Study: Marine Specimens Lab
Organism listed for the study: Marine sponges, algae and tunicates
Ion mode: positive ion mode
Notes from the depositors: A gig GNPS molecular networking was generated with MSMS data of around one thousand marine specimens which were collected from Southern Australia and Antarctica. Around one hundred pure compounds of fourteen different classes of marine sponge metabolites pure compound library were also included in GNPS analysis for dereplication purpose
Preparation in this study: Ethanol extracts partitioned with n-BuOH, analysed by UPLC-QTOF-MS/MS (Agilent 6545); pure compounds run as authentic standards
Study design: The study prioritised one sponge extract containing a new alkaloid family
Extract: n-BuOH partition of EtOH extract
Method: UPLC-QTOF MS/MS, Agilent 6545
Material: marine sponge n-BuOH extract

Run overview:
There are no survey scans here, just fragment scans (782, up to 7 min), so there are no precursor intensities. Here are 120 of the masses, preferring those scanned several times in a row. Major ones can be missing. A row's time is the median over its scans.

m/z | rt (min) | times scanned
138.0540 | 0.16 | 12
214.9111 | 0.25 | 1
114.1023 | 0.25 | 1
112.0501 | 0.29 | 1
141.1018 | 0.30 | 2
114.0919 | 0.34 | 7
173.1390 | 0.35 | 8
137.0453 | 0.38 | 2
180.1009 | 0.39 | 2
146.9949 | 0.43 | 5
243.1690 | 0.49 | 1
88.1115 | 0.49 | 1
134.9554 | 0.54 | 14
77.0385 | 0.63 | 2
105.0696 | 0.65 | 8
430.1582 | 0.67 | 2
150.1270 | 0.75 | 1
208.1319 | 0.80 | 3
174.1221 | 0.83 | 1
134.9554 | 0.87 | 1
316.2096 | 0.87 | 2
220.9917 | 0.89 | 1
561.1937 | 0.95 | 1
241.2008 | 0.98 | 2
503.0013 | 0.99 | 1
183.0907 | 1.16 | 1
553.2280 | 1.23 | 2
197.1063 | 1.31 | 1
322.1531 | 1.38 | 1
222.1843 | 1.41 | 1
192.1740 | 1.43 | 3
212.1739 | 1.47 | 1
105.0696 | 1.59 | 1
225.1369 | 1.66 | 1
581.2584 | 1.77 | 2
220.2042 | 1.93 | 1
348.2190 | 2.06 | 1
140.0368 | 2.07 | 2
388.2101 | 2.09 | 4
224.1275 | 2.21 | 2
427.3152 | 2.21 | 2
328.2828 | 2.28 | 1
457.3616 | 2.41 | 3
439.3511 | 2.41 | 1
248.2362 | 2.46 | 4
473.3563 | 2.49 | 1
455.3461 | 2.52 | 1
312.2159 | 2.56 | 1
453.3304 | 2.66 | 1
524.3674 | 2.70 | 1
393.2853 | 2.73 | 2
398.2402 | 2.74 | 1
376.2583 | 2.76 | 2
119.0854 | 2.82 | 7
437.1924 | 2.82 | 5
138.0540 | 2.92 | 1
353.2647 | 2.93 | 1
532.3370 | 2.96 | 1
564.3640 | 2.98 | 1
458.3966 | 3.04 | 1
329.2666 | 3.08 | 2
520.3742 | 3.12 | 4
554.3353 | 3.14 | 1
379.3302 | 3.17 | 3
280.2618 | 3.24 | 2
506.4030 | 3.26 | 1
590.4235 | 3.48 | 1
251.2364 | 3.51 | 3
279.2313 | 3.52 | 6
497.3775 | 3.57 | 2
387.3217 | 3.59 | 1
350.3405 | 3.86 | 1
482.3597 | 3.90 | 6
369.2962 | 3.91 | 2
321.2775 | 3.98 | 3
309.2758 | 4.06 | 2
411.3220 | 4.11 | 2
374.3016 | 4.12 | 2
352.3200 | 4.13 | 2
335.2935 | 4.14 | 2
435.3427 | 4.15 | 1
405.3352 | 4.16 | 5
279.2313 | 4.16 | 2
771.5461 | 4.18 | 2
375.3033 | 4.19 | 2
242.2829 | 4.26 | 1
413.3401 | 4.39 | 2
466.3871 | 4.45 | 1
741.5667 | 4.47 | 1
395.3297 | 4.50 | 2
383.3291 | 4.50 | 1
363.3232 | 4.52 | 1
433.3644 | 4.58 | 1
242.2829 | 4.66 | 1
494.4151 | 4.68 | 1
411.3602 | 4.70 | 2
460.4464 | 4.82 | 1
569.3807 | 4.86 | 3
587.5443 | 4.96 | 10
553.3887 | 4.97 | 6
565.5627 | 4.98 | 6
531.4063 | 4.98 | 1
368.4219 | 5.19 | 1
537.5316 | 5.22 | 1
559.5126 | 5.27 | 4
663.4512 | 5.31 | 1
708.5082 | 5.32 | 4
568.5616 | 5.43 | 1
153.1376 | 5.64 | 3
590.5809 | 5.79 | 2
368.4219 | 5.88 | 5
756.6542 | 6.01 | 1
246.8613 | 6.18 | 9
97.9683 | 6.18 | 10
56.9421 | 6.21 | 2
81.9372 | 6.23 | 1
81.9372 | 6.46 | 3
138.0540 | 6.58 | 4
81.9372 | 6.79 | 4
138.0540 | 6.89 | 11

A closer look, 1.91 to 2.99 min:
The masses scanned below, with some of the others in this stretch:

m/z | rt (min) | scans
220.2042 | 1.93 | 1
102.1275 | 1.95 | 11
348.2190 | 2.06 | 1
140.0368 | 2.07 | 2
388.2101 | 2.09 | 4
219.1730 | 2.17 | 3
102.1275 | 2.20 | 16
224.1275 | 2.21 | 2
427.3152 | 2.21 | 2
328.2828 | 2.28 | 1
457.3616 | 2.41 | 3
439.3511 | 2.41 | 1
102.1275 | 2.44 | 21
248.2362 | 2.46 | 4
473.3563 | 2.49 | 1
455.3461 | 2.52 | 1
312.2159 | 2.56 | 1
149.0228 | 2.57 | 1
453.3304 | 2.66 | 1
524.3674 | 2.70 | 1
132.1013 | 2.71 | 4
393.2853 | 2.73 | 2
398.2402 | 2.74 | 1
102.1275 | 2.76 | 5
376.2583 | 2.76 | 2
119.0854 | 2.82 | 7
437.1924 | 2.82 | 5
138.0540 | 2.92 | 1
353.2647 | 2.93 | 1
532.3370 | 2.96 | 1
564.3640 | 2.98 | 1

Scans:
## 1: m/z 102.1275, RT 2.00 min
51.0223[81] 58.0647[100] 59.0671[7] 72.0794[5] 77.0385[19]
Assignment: Likely formula C6H15N ([M+H]+, ion C6H16N+). Likely class: Organonitrogen compounds.
Ranked candidates for C6H15N [M+H]+: Triethylamine, CCN(CC)CC: 0.41 | N,N-dimethylbutylamine, CCCCN(C)C: 0.12 | 1,3-Dimethylbutylamine, CC(C)CC(C)N: 0.07 | something else: 0.40
Annotated peaks: 72.0794 C4H10N+ (C2H6 lost) | 58.0647 C3H8N+ (C3H8 lost)

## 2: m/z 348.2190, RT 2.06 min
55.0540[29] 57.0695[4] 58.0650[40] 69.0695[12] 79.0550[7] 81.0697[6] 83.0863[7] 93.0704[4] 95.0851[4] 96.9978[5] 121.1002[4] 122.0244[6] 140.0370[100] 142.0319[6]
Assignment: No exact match. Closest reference: FA 14:1 amide of taurine ([M+H]+ 334.2047), shifted by +14.0157 (+CH2). (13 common, 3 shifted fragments) Formula C17H33NO4S, [M+H]+. Treat the relationship as a lead only.
Annotated peaks: 140.0370 C3H10NO3S+ | 122.0244 C6H4NO2+ | 121.1002 C9H13+ | 95.0851 C7H11+ | 93.0704 C7H9+ | 83.0863 C6H11+ | 81.0697 C6H9+ | 79.0550 C6H7+ | 69.0695 C5H9+ | 57.0695 C4H9+ | 55.0540 C4H7+

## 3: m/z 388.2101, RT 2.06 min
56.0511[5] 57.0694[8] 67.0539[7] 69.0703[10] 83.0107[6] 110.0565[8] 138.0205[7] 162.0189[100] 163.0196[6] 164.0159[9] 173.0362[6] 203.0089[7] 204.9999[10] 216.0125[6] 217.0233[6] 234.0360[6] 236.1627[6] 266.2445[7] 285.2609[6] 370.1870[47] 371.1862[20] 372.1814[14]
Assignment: Losses from the precursor: NH3 to 371.1862. Low-mass fragments fit 69.0703 C5H9+, 57.0694 C4H9+.

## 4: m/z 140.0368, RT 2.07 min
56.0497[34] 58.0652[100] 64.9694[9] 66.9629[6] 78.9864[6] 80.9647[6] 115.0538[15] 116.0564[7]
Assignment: Likely formula C3H9NO3S ([M+H]+, ion C3H10NO3S+).
Ranked candidates for C3H9NO3S [M+H]+: N-Methyltaurine, CNCCS(=O)(=O)O: 0.40 | Homotaurine, NCCCS(=O)(=O)O: 0.27 | something else: 0.33
Annotated peaks: 80.9647 HO3S+ (C3H9N lost) | 64.9694 HO2S+ (C3H9NO lost) | 58.0652 C3H8N+ (H2O3S lost) | 56.0497 C3H6N+

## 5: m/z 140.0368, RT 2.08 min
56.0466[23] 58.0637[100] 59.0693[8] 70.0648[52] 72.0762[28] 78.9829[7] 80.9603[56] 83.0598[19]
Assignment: Likely formula C3H9NO3S ([M+H]+, ion C3H10NO3S+). Some main peaks are unassigned, so the spectrum may be mixed.

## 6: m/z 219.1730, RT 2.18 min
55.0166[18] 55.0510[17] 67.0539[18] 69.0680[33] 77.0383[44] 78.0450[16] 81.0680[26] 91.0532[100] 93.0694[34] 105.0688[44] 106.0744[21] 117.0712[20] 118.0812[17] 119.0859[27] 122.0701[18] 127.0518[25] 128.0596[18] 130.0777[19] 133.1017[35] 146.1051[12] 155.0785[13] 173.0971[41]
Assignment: Composition C15H23O+; not identified further.
Annotated peaks: 133.1017 C10H13+ (C5H10O lost) | 119.0859 C9H11+ | 117.0712 C9H9+ | 105.0688 C8H9+ | 93.0694 C7H9+ | 91.0532 C7H7+ | 77.0383 C6H5+ | 67.0539 C5H7+ | 55.0166 C3H3O+

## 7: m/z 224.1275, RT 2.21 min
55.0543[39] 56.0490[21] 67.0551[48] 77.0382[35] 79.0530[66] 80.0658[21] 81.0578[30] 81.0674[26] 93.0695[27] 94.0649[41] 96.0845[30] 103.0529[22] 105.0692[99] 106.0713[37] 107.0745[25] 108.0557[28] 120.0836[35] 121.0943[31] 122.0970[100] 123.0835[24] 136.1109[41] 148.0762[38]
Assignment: Composition C12H18NO3+; not identified further.
Annotated peaks: 148.0762 C9H10NO+ (C3H8O2 lost) | 136.1109 C9H14N+ (C3H4O3 lost) | 122.0970 C8H12N+ | 105.0692 C8H9+ | 103.0529 C8H7+ | 94.0649 C6H8N+ | 93.0695 C7H9+ | 79.0530 C6H7+ | 77.0382 C6H5+ | 67.0551 C5H7+ | 56.0490 C3H6N+ | 55.0543 C4H7+

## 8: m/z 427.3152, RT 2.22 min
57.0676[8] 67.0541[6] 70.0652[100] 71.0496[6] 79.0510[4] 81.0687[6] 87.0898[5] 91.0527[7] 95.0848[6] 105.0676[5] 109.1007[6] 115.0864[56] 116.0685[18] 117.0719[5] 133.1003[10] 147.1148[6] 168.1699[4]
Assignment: Low-mass fragments fit 115.0864 C5H11N2O+, 70.0652 C4H8N+, 67.0541 C5H7+. Commonly read as 70.0652 (proline immonium), though other structures fit.

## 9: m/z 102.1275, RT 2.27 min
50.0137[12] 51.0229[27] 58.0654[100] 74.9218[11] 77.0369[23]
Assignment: Likely formula C6H15N ([M+H]+, ion C6H16N+). Likely class: Organonitrogen compounds.
Ranked candidates: Triethylamine, CCN(CC)CC as [M+H]+: 0.40 | trimethyl(propyl)azanium, CCC[N+](C)(C)C as [M]+: 0.22 | N,N-dimethylbutylamine, CCCCN(C)C as [M+H]+: 0.05 | diethyl(dimethyl)azanium, CC[N+](C)(C)CC as [M]+: 0.04 | something else: 0.29
Annotated peaks: 58.0654 C3H8N+ (C3H8 lost)

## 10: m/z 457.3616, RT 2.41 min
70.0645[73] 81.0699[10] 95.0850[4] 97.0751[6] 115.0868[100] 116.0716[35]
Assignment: Composition C25H49N2O5+; not identified further. Likely class: Carboxylic acids and derivatives.
Annotated peaks: 116.0716 C5H10NO2+ | 115.0868 C5H11N2O+ | 97.0751 C5H9N2+ | 95.0850 C7H11+ | 81.0699 C6H9+ | 70.0645 C4H8N+

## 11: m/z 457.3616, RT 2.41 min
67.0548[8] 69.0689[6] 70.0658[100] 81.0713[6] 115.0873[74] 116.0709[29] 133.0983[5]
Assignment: Composition C25H49N2O5+; not identified further. Likely class: Carboxylic acids and derivatives.
Annotated peaks: 133.0983 C5H13N2O2+ | 116.0709 C5H10NO2+ | 115.0873 C5H11N2O+ | 70.0658 C4H8N+ | 69.0689 C5H9+ | 67.0548 C5H7+

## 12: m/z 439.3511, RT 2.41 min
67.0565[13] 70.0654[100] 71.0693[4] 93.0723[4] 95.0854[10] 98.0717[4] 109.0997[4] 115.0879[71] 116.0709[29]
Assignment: Likely formula C25H46N2O4 ([M+H]+, ion C25H47N2O4+).
Annotated peaks: 116.0709 C5H10NO2+ | 115.0879 C5H11N2O+ | 109.0997 C8H13+ | 95.0854 C7H11+ | 70.0654 C4H8N+

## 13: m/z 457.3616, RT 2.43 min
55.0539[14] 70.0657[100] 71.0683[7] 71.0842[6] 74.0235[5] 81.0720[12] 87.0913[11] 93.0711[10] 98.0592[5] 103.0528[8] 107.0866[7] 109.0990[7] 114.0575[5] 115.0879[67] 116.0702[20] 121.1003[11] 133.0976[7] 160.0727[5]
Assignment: Likely formula C25H48N2O5 ([M+H]+, ion C25H49N2O5+). Likely class: Carboxylic acids and derivatives.
Ranked candidates for C25H48N2O5 [M+H]+: NCCCC(NC(=O)CCCCCCCCCCCCCCCCCCC(=O)O)C(=O)O (in silico): 0.09 | NC(CCCNC(=O)CCCCCCCCCCCCCCCCCCC(=O)O)C(=O)O (in silico): 0.03 | something else: 0.88
Annotated peaks: 133.0976 C5H13N2O2+ | 121.1003 C9H13+ | 116.0702 C5H10NO2+ | 115.0879 C5H11N2O+ | 107.0866 C8H11+ | 103.0528 C8H7+ | 98.0592 C5H8NO+ | 93.0711 C7H9+ | 87.0913 C4H11N2+ | 74.0235 C2H4NO2+ | 71.0842 C5H11+ | 70.0657 C4H8N+ | 55.0539 C4H7+

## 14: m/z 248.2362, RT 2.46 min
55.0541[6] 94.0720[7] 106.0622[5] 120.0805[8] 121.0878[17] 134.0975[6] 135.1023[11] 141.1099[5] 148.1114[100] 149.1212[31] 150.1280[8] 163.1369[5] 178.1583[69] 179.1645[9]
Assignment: Composition C17H30N+; not identified further.
Annotated peaks: 178.1583 C12H20N+ (C5H10 lost) | 150.1280 C10H16N+ (C7H14 lost) | 148.1114 C10H14N+ | 134.0975 C9H12N+ | 120.0805 C8H10N+ | 55.0541 C4H7+

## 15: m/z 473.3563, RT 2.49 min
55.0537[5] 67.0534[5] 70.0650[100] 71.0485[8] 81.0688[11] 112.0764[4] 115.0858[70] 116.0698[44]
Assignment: Low-mass fragments fit 116.0698 C5H10NO2+, 115.0858 C5H11N2O+, 70.0650 C4H8N+, 55.0537 C4H7+. Commonly read as 70.0650 (proline immonium), though other structures fit. Formula candidates: C25H49N2O6+, score 0.33.

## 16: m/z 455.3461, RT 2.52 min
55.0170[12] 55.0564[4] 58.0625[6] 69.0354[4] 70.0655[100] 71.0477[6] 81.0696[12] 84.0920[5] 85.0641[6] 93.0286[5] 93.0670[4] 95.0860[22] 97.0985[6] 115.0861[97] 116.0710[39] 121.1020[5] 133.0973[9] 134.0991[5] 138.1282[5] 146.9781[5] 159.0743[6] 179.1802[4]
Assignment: Ion formula probably C25H47N2O5+.
Annotated peaks: 179.1802 C13H23+ | 138.1282 C9H16N+ | 133.0973 C5H13N2O2+ | 121.1020 C9H13+ | 116.0710 C5H10NO2+ | 115.0861 C5H11N2O+ | 95.0860 C7H11+ | 93.0670 C2H9N2O2+ | 85.0641 C5H9O+ | 81.0696 C6H9+ | 71.0477 C4H7O+ | 70.0655 C4H8N+ | 55.0170 C3H3O+

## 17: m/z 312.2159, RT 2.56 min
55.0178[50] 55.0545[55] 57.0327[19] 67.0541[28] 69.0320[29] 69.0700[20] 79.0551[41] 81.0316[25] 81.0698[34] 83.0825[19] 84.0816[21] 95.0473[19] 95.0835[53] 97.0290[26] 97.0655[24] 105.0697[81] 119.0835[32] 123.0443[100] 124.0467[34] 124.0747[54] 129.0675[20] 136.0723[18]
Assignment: Ion formula probably C17H30NO4+.
Annotated peaks: 124.0747 C7H10NO+ | 123.0443 C7H7O2+ | 105.0697 C8H9+ | 97.0655 C6H9O+ | 97.0290 C5H5O2+ | 84.0816 C5H10N+ | 81.0698 C6H9+ | 79.0551 C6H7+ | 69.0700 C5H9+ | 69.0320 C4H5O+ | 67.0541 C5H7+ | 57.0327 C3H5O+ | 55.0545 C4H7+ | 55.0178 C3H3O+

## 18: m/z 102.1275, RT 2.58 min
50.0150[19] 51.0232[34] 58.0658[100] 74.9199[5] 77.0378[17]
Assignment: Likely formula C6H15N ([M+H]+, ion C6H16N+). Likely class: Organonitrogen compounds.
Ranked candidates for C6H15N [M+H]+: Triethylamine, CCN(CC)CC: 0.38 | 1,3-Dimethylbutylamine, CC(C)CC(C)N: 0.10 | N,N-dimethylbutylamine, CCCCN(C)C: 0.08 | hexylamine, CCCCCCN: 0.07 | something else: 0.37
Annotated peaks: 58.0658 C3H8N+ (C3H8 lost)

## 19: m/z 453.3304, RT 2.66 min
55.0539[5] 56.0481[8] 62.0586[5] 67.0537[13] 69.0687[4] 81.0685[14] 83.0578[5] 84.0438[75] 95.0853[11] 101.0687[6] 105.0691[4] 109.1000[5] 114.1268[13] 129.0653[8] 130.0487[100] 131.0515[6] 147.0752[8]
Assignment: Composition C25H45N2O5+; not identified further. Likely class: Carboxylic acids and derivatives.
Annotated peaks: 147.0752 C5H11N2O3+ | 130.0487 C5H8NO3+ | 129.0653 C5H9N2O2+ | 114.1268 C7H16N+ | 109.1000 C8H13+ | 105.0691 C8H9+ | 95.0853 C7H11+ | 84.0438 C4H6NO+ | 81.0685 C6H9+ | 69.0687 C5H9+ | 67.0537 C5H7+ | 62.0586 C2H8NO+ | 56.0481 C3H6N+ | 55.0539 C4H7+

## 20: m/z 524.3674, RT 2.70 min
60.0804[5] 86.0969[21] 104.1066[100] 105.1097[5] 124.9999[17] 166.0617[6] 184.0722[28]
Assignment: C26H54NO7P, [M+H]+: LPC 18:0 or an isomer (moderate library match). (lysophosphatidylcholine).
Annotated peaks: 184.0722 C5H15NO4P+ | 166.0617 C5H13NO3P+ | 124.9999 C2H6O4P+ | 104.1066 C5H14NO+ | 86.0969 C5H12N+

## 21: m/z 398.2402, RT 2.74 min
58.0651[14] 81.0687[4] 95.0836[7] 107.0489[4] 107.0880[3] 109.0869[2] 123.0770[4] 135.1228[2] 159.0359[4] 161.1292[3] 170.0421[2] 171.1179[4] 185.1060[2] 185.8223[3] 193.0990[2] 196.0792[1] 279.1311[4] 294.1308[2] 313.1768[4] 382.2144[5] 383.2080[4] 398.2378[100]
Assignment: [M+Na]+ of C21H33N3O3; best candidate, uncertain: CC(C)(C)C(=O)Nc1cc(NC(=O)C(C)(C)C)cc(NC(=O)C(C)(C)C)c1. Another ion of the same compound would help confirm this.
Annotated peaks: 398.2378 C21H33N3NaO3+ precursor | 171.1179 C13H15+ | 107.0489 C7H7O+ | 58.0651 C3H8N+

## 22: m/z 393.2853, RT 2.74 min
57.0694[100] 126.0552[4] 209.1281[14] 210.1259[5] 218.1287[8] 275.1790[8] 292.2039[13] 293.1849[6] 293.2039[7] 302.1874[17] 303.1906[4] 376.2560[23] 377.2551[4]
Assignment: Comes out with scan 21, and the two masses fit one molecule, C21H33N3O3, as [M+Na]+ there and [M+NH4]+ here. [M+NH4]+ of C21H33N3O3; best candidate, uncertain: CC(C)(C)C(=O)Nc1cc(NC(=O)C(C)(C)C)cc(NC(=O)C(C)(C)C)c1.
Ranked candidates for C21H33N3O3 [M+NH4]+: CC(C)(C)C(=O)Nc1cc(NC(=O)C(C)(C)C)cc(NC(=O)C(C)(C)C)c1: 0.69 | CC(C)(C)C(=O)Nc1cccc(NC(=O)C(C)(C)C)c1NC(=O)C(C)(C)C: 0.04 | something else: 0.27
Annotated peaks: 377.2551 C20H33N4O3+ (CH4 lost) | 376.2560 C21H34N3O3+ (NH3 lost) | 293.1849 C16H25N2O3+ | 292.2039 C16H26N3O2+ | 218.1287 C12H16N3O+ | 210.1259 C15H16N+ | 209.1281 C11H17N2O2+ | 126.0552 C6H8NO2+ | 57.0694 C4H9+

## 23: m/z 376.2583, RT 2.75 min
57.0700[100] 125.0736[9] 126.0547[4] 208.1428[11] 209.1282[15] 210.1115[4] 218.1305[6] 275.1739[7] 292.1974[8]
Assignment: Comes out with scan 21, and the two masses fit one molecule, C21H33N3O3, as [M+Na]+ there and [M+H]+ here. [M+H]+ of C21H33N3O3; best candidate, uncertain: CC(C)(C)C(=O)Nc1cc(NC(=O)C(C)(C)C)cc(NC(=O)C(C)(C)C)c1.
Ranked candidates for C21H33N3O3 [M+H]+: CC(C)(C)C(=O)Nc1cc(NC(=O)C(C)(C)C)cc(NC(=O)C(C)(C)C)c1: 0.62 | CC(C)CC(=O)Nc1cc(NC(=O)C(C)(C)C)cc(NC(=O)C(C)(C)C)c1: 0.07 | CC(C)(C)C(=O)Nc1cccc(NC(=O)C(C)(C)C)c1NC(=O)C(C)(C)C: 0.03 | CC(C)(C)C(=O)Nc1ccc(NC(=O)C(C)(C)C)c(NC(=O)C(C)(C)C)c1: 0.03 | something else: 0.25
Annotated peaks: 275.1739 C16H23N2O2+ | 210.1115 C11H16NO3+ | 209.1282 C11H17N2O2+ | 208.1428 C11H18N3O+ | 126.0547 C6H8NO2+ | 57.0700 C4H9+

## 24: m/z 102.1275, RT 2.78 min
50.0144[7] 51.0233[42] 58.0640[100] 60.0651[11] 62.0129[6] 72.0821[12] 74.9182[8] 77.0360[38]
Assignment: Likely formula C6H15N ([M+H]+, ion C6H16N+). Likely class: Organonitrogen compounds.
Ranked candidates: Triethylamine, CCN(CC)CC as [M+H]+: 0.40 | trimethyl(propyl)azanium, CCC[N+](C)(C)C as [M]+: 0.22 | N,N-dimethylbutylamine, CCCCN(C)C as [M+H]+: 0.05 | diethyl(dimethyl)azanium, CC[N+](C)(C)CC as [M]+: 0.04 | something else: 0.29
Annotated peaks: 72.0821 C4H10N+ (C2H6 lost) | 58.0640 C3H8N+ (C3H8 lost)

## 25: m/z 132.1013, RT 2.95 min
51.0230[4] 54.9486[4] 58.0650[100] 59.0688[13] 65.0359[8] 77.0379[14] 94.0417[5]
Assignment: Composition C6H14NO2+; not identified further. A better scan would help confirm this.
Ranked candidates: (3-hydroxy-2-oxopropyl)-trimethylazanium, C[N+](C)(C)CC(=O)CO as [M]+: 0.04 | Alanine betaine, CC(C(=O)[O-])[N+](C)(C)C as [M]+: 0.04 | (2-methoxy-2-oxoethyl)-trimethylazanium, COC(=O)C[N+](C)(C)C as [M]+: 0.03 | something else: 0.89
Annotated peaks: 58.0650 C3H8N+ (C3H6O2 lost) | 51.0230 C4H3+

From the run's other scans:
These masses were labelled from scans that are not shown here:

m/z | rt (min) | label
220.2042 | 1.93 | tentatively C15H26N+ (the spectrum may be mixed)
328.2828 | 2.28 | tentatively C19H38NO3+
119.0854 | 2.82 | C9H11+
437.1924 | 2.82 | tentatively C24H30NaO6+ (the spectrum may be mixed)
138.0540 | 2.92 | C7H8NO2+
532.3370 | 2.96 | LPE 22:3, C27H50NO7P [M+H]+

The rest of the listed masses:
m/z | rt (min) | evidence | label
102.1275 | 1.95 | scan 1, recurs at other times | probably C6H15N [M+H]+ (perhaps background, or a peak's tail)
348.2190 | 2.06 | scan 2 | probably C17H33NO4S [M+H]+
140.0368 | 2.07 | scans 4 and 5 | probably C3H9NO3S [M+H]+
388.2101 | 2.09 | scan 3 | unassigned
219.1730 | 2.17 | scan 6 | C15H23O+
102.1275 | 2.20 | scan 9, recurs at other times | probably C6H15N [M+H]+ (perhaps background, or a peak's tail)
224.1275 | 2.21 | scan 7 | C12H18NO3+
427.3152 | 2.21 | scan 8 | unassigned
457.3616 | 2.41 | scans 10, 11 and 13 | probably C25H48N2O5 [M+H]+
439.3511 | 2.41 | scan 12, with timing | probably [M+H-H2O]+ of the molecule that gives 457.3616 (C25H48N2O5)
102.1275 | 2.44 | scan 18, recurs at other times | probably C6H15N [M+H]+ (perhaps background, or a peak's tail)
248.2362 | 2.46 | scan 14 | C17H30N+
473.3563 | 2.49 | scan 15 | unassigned
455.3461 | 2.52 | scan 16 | tentatively C25H47N2O5+
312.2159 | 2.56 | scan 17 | tentatively C17H30NO4+
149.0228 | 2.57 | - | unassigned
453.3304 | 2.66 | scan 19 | C25H45N2O5+
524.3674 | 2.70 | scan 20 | tentatively LPC 18:0 or an isomer, C26H54NO7P [M+H]+
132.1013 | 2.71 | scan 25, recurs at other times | probably C6H14NO2+ (perhaps background, or a peak's tail)
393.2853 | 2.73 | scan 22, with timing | probably [M+NH4]+ of the molecule that gives 376.2583 (C21H33N3O3), usually a lab contaminant
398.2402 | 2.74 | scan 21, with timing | probably [M+Na]+ of the molecule that gives 376.2583 (C21H33N3O3), usually a lab contaminant
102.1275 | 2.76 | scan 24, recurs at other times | probably C6H15N [M+H]+ (perhaps background, or a peak's tail)
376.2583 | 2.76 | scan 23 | tentatively CC(C)(C)C(=O)Nc1cc(NC(=O)C(C)(C)C)cc(NC(=O)C(C)(C)C)c1, C21H33N3O3 [M+H]+, usually a lab contaminant
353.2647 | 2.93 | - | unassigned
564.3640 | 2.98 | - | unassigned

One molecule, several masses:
- At 2.41 min, 2 masses probably come from one molecule, C25H48N2O5: 457.3616 [M+H]+ and 439.3511 [M+H-H2O]+.
- At 2.76 min, 3 masses probably come from one molecule, tentatively CC(C)(C)C(=O)Nc1cc(NC(=O)C(C)(C)C)cc(NC(=O)C(C)(C)C)c1 (C21H33N3O3), usually a lab contaminant: 376.2583 [M+H]+, 398.2402 [M+Na]+ and 393.2853 [M+NH4]+.